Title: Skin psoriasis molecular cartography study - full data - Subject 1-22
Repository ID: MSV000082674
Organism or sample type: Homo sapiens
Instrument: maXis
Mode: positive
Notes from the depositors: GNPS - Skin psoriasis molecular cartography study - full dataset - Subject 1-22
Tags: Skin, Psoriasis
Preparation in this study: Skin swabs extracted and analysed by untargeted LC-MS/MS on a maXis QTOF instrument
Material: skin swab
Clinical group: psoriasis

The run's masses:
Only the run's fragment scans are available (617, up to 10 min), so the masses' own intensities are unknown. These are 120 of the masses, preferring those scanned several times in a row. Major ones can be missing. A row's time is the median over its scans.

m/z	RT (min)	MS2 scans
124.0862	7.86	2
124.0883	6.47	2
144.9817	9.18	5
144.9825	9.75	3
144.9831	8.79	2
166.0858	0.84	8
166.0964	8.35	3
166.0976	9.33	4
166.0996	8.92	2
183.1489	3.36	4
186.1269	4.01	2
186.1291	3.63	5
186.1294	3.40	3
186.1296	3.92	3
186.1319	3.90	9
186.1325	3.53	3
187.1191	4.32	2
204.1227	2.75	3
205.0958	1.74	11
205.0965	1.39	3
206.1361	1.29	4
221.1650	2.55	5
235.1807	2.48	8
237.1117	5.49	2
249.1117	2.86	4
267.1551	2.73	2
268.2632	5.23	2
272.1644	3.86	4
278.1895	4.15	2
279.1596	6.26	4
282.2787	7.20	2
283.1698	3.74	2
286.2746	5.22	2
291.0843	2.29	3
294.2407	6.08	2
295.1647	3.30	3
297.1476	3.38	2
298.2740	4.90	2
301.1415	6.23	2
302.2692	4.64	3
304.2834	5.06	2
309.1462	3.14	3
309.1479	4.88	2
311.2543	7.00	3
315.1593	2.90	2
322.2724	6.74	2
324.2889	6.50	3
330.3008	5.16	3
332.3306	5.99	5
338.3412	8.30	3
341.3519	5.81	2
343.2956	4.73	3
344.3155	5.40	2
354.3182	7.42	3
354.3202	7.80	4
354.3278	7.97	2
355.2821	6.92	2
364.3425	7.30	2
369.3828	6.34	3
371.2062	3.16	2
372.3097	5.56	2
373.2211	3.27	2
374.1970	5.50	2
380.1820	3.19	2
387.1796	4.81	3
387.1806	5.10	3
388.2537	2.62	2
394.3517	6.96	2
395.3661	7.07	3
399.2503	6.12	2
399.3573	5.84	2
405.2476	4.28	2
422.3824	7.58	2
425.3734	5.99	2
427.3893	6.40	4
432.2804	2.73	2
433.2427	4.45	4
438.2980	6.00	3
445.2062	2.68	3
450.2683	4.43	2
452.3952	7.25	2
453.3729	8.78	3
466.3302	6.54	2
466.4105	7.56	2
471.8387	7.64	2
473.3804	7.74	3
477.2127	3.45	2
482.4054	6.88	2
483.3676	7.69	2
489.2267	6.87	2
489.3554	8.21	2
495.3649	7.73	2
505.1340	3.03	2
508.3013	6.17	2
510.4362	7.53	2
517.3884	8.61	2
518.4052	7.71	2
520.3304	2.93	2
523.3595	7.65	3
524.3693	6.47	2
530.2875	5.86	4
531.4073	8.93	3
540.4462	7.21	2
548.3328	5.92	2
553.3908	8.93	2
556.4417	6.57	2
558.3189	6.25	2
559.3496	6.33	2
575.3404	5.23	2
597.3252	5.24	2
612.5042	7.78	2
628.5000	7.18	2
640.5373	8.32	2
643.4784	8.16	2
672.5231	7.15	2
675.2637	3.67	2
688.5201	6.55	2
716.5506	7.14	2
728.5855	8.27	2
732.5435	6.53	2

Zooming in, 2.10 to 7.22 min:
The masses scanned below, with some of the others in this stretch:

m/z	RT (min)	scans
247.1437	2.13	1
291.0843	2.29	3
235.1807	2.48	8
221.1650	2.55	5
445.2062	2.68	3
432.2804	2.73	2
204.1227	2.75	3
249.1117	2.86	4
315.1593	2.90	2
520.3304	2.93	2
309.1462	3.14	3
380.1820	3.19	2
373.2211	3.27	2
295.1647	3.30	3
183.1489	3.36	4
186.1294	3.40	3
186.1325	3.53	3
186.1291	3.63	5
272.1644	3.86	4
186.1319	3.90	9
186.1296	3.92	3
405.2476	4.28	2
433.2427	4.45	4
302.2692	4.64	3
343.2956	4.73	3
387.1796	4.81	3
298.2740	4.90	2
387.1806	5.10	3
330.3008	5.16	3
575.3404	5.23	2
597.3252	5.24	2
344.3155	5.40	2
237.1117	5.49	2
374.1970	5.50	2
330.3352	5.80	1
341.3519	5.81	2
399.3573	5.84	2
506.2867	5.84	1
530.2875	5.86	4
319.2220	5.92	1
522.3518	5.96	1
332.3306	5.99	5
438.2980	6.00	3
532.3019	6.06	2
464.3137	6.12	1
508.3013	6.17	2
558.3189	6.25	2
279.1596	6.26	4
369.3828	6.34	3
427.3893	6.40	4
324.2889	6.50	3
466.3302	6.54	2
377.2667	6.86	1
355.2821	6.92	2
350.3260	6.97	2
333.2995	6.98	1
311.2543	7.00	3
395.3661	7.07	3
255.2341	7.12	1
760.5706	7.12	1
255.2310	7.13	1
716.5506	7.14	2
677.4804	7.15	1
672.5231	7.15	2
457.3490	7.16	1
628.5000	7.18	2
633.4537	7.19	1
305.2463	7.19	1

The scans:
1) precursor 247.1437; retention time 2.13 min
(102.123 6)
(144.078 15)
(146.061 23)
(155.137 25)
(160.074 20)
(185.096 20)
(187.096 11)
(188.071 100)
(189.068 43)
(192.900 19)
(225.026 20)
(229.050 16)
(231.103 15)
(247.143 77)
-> Composition C14H19N2O2+; not identified further. A better scan would help confirm this.

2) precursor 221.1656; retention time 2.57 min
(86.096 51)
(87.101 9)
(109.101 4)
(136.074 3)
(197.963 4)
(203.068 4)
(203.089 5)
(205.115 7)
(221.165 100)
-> Likely formula C13H20N2O ([M+H]+, ion C13H21N2O+). A better scan would help confirm this.
Assigned peaks:
86.096 C5H12N+ loss of C8H9NO
109.101 C8H13+ loss of C5H8N2O
221.165 precursor
Candidates for C13H20N2O [M+H]+, with the chance of each:
0.35 prilocaine, CCCNC(C)C(=O)Nc1ccccc1C
0.04 CCN(C)C(C)C(=O)Nc1ccccc1C (in silico)
0.61 other

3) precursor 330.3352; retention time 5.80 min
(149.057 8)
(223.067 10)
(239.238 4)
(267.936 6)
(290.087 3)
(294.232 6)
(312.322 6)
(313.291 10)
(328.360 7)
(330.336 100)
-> Tentative composition C20H44NO2+. A better scan would help confirm this.

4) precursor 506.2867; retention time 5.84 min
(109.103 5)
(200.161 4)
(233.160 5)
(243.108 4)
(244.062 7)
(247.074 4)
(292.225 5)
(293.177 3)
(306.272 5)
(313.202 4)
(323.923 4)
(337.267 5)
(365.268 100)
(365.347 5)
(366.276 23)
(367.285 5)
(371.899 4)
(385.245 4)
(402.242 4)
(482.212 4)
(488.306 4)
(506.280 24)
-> Tentative composition C24H45NO8P+.
Assigned peaks:
365.268 C22H37O4+ loss of C2H8NO4P
366.276 C18H41NO4P+ loss of C6H4O4
367.285 C22H39O4+ loss of C2H6NO4P
402.242 C20H37NO5P+ loss of C4H8O3

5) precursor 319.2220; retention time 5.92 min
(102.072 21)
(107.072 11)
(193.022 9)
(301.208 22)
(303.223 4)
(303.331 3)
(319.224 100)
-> Tentative composition C18H32NaO3+. A better scan would help confirm this.

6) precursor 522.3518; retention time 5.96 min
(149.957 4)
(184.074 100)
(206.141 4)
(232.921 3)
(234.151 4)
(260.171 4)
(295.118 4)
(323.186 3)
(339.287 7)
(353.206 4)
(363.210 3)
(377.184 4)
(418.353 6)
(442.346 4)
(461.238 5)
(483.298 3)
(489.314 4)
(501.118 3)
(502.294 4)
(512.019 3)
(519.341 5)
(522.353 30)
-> Tentative composition C26H53NO7P+. Class: Glycerophospholipids.
Assigned peaks:
184.074 C5H15NO4P+
339.287 C21H39O3+ loss of C5H14NO4P
353.206 C16H34O6P+ loss of C10H19NO
442.346 C25H49NO3P+ loss of CH4O4
522.353 precursor

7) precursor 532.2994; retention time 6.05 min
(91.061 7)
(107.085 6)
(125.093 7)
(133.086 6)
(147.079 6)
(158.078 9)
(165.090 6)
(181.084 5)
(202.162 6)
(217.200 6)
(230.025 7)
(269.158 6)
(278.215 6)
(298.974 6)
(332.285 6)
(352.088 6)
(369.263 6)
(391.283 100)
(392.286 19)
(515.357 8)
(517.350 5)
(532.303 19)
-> Tentative composition C26H47NO8P+. A better scan would help confirm this.
Assigned peaks:
107.085 C8H11+
133.086 C6H13O3+
147.079 C10H11O+
165.090 C10H13O2+
369.263 C21H37O5+ loss of C5H10NO3P
391.283 C24H39O4+ loss of C2H8NO4P
532.303 precursor

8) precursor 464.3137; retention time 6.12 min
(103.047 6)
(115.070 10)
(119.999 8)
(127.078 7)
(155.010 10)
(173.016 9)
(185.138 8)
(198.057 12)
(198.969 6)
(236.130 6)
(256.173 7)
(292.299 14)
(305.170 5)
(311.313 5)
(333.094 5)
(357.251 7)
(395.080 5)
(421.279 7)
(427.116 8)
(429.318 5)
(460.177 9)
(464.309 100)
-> Tentative composition C23H47NO6P+.

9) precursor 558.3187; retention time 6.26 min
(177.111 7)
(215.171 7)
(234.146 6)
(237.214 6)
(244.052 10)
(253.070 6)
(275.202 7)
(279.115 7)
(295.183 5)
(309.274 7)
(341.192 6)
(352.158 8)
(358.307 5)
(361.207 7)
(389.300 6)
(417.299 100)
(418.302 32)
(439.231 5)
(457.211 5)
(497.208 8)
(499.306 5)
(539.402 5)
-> Tentative composition C28H49NO8P+. Class: Glycerophospholipids.
Assigned peaks:
275.202 C18H27O2+
417.299 C26H41O4+ loss of C2H8NO4P

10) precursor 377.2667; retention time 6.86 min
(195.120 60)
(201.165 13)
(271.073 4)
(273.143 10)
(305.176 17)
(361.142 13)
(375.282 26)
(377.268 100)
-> Composition C21H38NaO4+; not identified further. Another ion of the same compound would help confirm this. Some main peaks are unassigned, so the spectrum may be mixed.

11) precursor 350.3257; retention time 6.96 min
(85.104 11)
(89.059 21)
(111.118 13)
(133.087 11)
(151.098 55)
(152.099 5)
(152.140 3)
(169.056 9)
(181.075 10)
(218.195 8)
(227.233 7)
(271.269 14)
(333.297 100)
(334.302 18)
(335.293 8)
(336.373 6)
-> [M+NH4]+ of C19H40O4; a weak lead is 2-[2-(2-tridecoxyethoxy)ethoxy]ethanol, CCCCCCCCCCCCCOCCOCCOCCO or something close to it. A better scan would help confirm this.
Assigned peaks:
111.118 C8H15+
151.098 C6H15O4+ loss of C13H29N
333.297 C19H41O4+ loss of NH3

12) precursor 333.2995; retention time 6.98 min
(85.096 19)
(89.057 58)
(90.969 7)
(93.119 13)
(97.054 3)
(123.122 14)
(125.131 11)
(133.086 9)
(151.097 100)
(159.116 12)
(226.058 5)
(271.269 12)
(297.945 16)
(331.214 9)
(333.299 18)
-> Appears at about the same time as scan 11, and together they fit one molecule, C19H40O4, as [M+NH4]+ there and [M+H]+ here. So this ion is probably C19H41O4+.

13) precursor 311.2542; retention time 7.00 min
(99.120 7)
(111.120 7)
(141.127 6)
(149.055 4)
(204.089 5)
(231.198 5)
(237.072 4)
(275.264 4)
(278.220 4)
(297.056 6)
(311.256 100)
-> Tentative composition C17H36NaO3+. Another ion of the same compound would help confirm this.

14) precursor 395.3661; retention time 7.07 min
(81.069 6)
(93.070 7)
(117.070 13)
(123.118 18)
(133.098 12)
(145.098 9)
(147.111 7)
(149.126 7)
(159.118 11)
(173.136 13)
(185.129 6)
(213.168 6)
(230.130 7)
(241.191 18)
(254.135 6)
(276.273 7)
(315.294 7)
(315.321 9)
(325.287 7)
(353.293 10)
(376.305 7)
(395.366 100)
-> Tentative composition C29H47+. A better scan would help confirm this.

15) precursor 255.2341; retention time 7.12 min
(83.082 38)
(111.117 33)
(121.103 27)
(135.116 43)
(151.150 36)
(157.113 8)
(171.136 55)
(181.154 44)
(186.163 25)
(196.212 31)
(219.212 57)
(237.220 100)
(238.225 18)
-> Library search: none. No confident formula. Neutral losses: 2 H2O to 219.212.

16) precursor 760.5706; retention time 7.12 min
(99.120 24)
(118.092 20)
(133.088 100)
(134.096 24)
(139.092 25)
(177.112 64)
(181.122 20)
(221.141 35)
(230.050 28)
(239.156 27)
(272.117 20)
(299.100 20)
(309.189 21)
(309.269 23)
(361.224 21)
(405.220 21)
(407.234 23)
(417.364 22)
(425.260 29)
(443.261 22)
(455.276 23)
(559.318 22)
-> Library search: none. No confident formula. By mass alone: 134.096 C9H12N+.

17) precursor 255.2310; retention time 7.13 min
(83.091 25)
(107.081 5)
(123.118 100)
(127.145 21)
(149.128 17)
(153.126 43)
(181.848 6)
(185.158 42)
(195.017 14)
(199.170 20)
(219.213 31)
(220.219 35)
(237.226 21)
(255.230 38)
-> Likely formula C16H30O2 ([M+H]+, ion C16H31O2+).
Assigned peaks:
123.118 C9H15+ loss of C7H16O2
153.126 C10H17O+ loss of C6H14O
199.170 C12H23O2+ loss of C4H8
255.230 precursor

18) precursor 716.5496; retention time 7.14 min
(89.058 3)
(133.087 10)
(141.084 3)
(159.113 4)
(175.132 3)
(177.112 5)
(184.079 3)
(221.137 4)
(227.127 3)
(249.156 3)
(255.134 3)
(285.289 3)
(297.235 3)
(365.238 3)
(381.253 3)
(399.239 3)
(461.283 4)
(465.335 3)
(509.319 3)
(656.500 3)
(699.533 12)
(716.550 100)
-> Tentative composition C36H78NO12+. A better scan would help confirm this.

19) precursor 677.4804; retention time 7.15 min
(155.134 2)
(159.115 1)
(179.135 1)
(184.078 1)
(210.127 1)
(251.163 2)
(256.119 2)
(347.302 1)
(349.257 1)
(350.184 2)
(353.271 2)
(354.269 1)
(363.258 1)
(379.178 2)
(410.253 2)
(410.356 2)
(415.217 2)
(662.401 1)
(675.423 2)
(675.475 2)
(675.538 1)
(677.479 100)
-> Tentative composition C34H70NaO11+. Another ion of the same compound would help confirm this.

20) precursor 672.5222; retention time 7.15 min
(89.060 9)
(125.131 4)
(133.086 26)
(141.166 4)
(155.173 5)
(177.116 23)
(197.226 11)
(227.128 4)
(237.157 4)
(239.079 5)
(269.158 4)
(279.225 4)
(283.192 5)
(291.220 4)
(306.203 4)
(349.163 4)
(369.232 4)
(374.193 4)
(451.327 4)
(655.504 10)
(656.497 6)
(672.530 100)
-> Tentative composition C34H74NO11+.

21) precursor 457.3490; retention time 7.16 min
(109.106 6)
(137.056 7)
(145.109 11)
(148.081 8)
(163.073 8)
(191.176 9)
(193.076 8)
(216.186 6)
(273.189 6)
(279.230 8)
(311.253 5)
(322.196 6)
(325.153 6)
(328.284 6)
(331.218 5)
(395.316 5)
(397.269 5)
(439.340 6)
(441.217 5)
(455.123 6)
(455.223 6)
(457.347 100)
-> Tentative composition C24H50NaO6+. Another ion of the same compound would help confirm this.

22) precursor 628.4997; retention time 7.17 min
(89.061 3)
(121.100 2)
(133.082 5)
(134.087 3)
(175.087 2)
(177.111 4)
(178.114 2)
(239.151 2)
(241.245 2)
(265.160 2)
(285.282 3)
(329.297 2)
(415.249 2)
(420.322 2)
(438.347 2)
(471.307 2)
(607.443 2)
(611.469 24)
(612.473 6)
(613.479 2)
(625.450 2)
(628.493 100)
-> Likely formula C32H66O10 ([M+NH4]+, ion C32H70NO10+). A better scan would help confirm this.
Assigned peaks:
121.100 C9H13+
177.111 C8H17O4+
265.160 C19H21O+
611.469 C32H67O10+ loss of NH3
628.493 precursor
Candidates for C32H66O10 [M+NH4]+, with the chance of each:
0.35 CCCCCCCCCCCCCCOCCOCCOCCOCCOCCOCCOCCOCCOCCO
0.05 CCCCCCCCCCCCOCC(CC)OCCOCCOCCOCCOCCOCCOCCOCCO
0.60 other

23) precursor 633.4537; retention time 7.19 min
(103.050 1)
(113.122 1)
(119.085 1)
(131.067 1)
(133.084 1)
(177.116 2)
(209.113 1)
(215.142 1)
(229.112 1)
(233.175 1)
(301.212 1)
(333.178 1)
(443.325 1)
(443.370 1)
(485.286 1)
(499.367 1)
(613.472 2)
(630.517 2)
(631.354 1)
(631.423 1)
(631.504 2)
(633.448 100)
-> Appears at about the same time as scan 22, and together they fit one molecule, C32H66O10, as [M+NH4]+ there and [M+Na]+ here. From this scan alone: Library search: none. No confident formula. By mass alone: 119.085 C9H11+.

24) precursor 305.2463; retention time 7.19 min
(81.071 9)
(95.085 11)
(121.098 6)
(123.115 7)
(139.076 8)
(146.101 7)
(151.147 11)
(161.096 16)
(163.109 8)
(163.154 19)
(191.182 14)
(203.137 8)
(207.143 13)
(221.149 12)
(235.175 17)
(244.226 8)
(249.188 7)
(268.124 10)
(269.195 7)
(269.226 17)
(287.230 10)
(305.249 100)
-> Composition C20H33O2+; not identified further.

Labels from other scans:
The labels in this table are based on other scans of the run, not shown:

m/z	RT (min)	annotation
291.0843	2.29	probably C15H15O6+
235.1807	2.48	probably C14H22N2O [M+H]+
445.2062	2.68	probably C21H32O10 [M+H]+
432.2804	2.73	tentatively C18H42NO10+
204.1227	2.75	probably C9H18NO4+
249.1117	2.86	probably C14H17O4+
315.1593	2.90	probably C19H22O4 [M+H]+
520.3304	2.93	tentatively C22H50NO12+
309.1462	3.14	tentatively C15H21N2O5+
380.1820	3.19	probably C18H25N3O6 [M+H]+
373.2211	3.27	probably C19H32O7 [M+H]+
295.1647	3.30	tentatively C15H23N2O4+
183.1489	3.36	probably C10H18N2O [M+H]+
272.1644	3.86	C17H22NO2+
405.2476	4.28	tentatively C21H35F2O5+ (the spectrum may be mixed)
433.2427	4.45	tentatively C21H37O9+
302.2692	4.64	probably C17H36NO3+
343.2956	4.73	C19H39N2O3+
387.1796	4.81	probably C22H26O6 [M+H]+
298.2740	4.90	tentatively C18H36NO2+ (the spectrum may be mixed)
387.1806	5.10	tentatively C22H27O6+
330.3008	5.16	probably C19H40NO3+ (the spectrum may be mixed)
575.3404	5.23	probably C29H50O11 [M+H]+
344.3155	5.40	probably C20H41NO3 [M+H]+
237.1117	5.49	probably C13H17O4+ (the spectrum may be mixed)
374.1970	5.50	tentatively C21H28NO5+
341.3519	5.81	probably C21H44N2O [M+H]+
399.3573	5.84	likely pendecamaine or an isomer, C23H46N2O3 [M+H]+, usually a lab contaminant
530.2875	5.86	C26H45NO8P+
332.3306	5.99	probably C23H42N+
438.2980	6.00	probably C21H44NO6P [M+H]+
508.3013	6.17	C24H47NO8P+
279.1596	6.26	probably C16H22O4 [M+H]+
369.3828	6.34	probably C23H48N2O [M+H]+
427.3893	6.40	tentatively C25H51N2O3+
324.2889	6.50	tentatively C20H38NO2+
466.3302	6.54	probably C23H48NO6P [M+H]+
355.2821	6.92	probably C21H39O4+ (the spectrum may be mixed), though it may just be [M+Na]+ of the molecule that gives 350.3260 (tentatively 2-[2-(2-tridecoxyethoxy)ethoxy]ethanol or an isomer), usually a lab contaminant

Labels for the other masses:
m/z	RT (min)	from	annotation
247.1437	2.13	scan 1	probably C14H19N2O2+
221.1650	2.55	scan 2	probably C13H20N2O [M+H]+
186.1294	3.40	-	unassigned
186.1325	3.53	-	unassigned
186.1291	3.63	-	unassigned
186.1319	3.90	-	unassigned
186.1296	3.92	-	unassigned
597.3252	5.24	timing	probably [M+Na]+ of the molecule that gives 575.3404 (C29H50O11)
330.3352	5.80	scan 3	tentatively C20H44NO2+
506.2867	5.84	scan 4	tentatively C24H45NO8P+
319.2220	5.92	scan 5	tentatively C18H32NaO3+
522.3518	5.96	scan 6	tentatively C26H53NO7P+
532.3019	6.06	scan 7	tentatively C26H47NO8P+
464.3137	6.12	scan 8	tentatively C23H47NO6P+
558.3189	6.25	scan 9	tentatively C28H49NO8P+
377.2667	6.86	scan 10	probably C21H38NaO4+ (the spectrum may be mixed)
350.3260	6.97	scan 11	tentatively 2-[2-(2-tridecoxyethoxy)ethoxy]ethanol or an isomer, C19H40O4 [M+NH4]+, usually a lab contaminant
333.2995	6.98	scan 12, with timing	probably [M+H]+ of the molecule that gives 350.3260 (tentatively 2-[2-(2-tridecoxyethoxy)ethoxy]ethanol or an isomer), usually a lab contaminant
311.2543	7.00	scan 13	tentatively C17H36NaO3+
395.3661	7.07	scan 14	tentatively C29H47+
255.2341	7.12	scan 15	unassigned
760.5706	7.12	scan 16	unassigned
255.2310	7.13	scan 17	probably C16H30O2 [M+H]+
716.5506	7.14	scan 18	tentatively C36H78NO12+
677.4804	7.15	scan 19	tentatively C34H70NaO11+
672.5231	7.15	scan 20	tentatively C34H74NO11+
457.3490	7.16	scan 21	tentatively C24H50NaO6+
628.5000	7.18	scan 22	probably C32H66O10 [M+NH4]+
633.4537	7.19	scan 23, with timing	probably [M+Na]+ of the molecule that gives 628.5000 (C32H66O10)
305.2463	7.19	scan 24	probably C20H33O2+

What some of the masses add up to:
- At 5.23 min, 2 masses probably come from one molecule, C29H50O11: 575.3404 [M+H]+ and 597.3252 [M+Na]+.
- At 6.97 min, 2 masses probably come from one molecule, tentatively 2-[2-(2-tridecoxyethoxy)ethoxy]ethanol or an isomer (C19H40O4), usually a lab contaminant: 350.3260 [M+NH4]+ and 333.2995 [M+H]+.
- At 7.18 min, 2 masses probably come from one molecule, C32H66O10: 628.5000 [M+NH4]+ and 633.4537 [M+Na]+.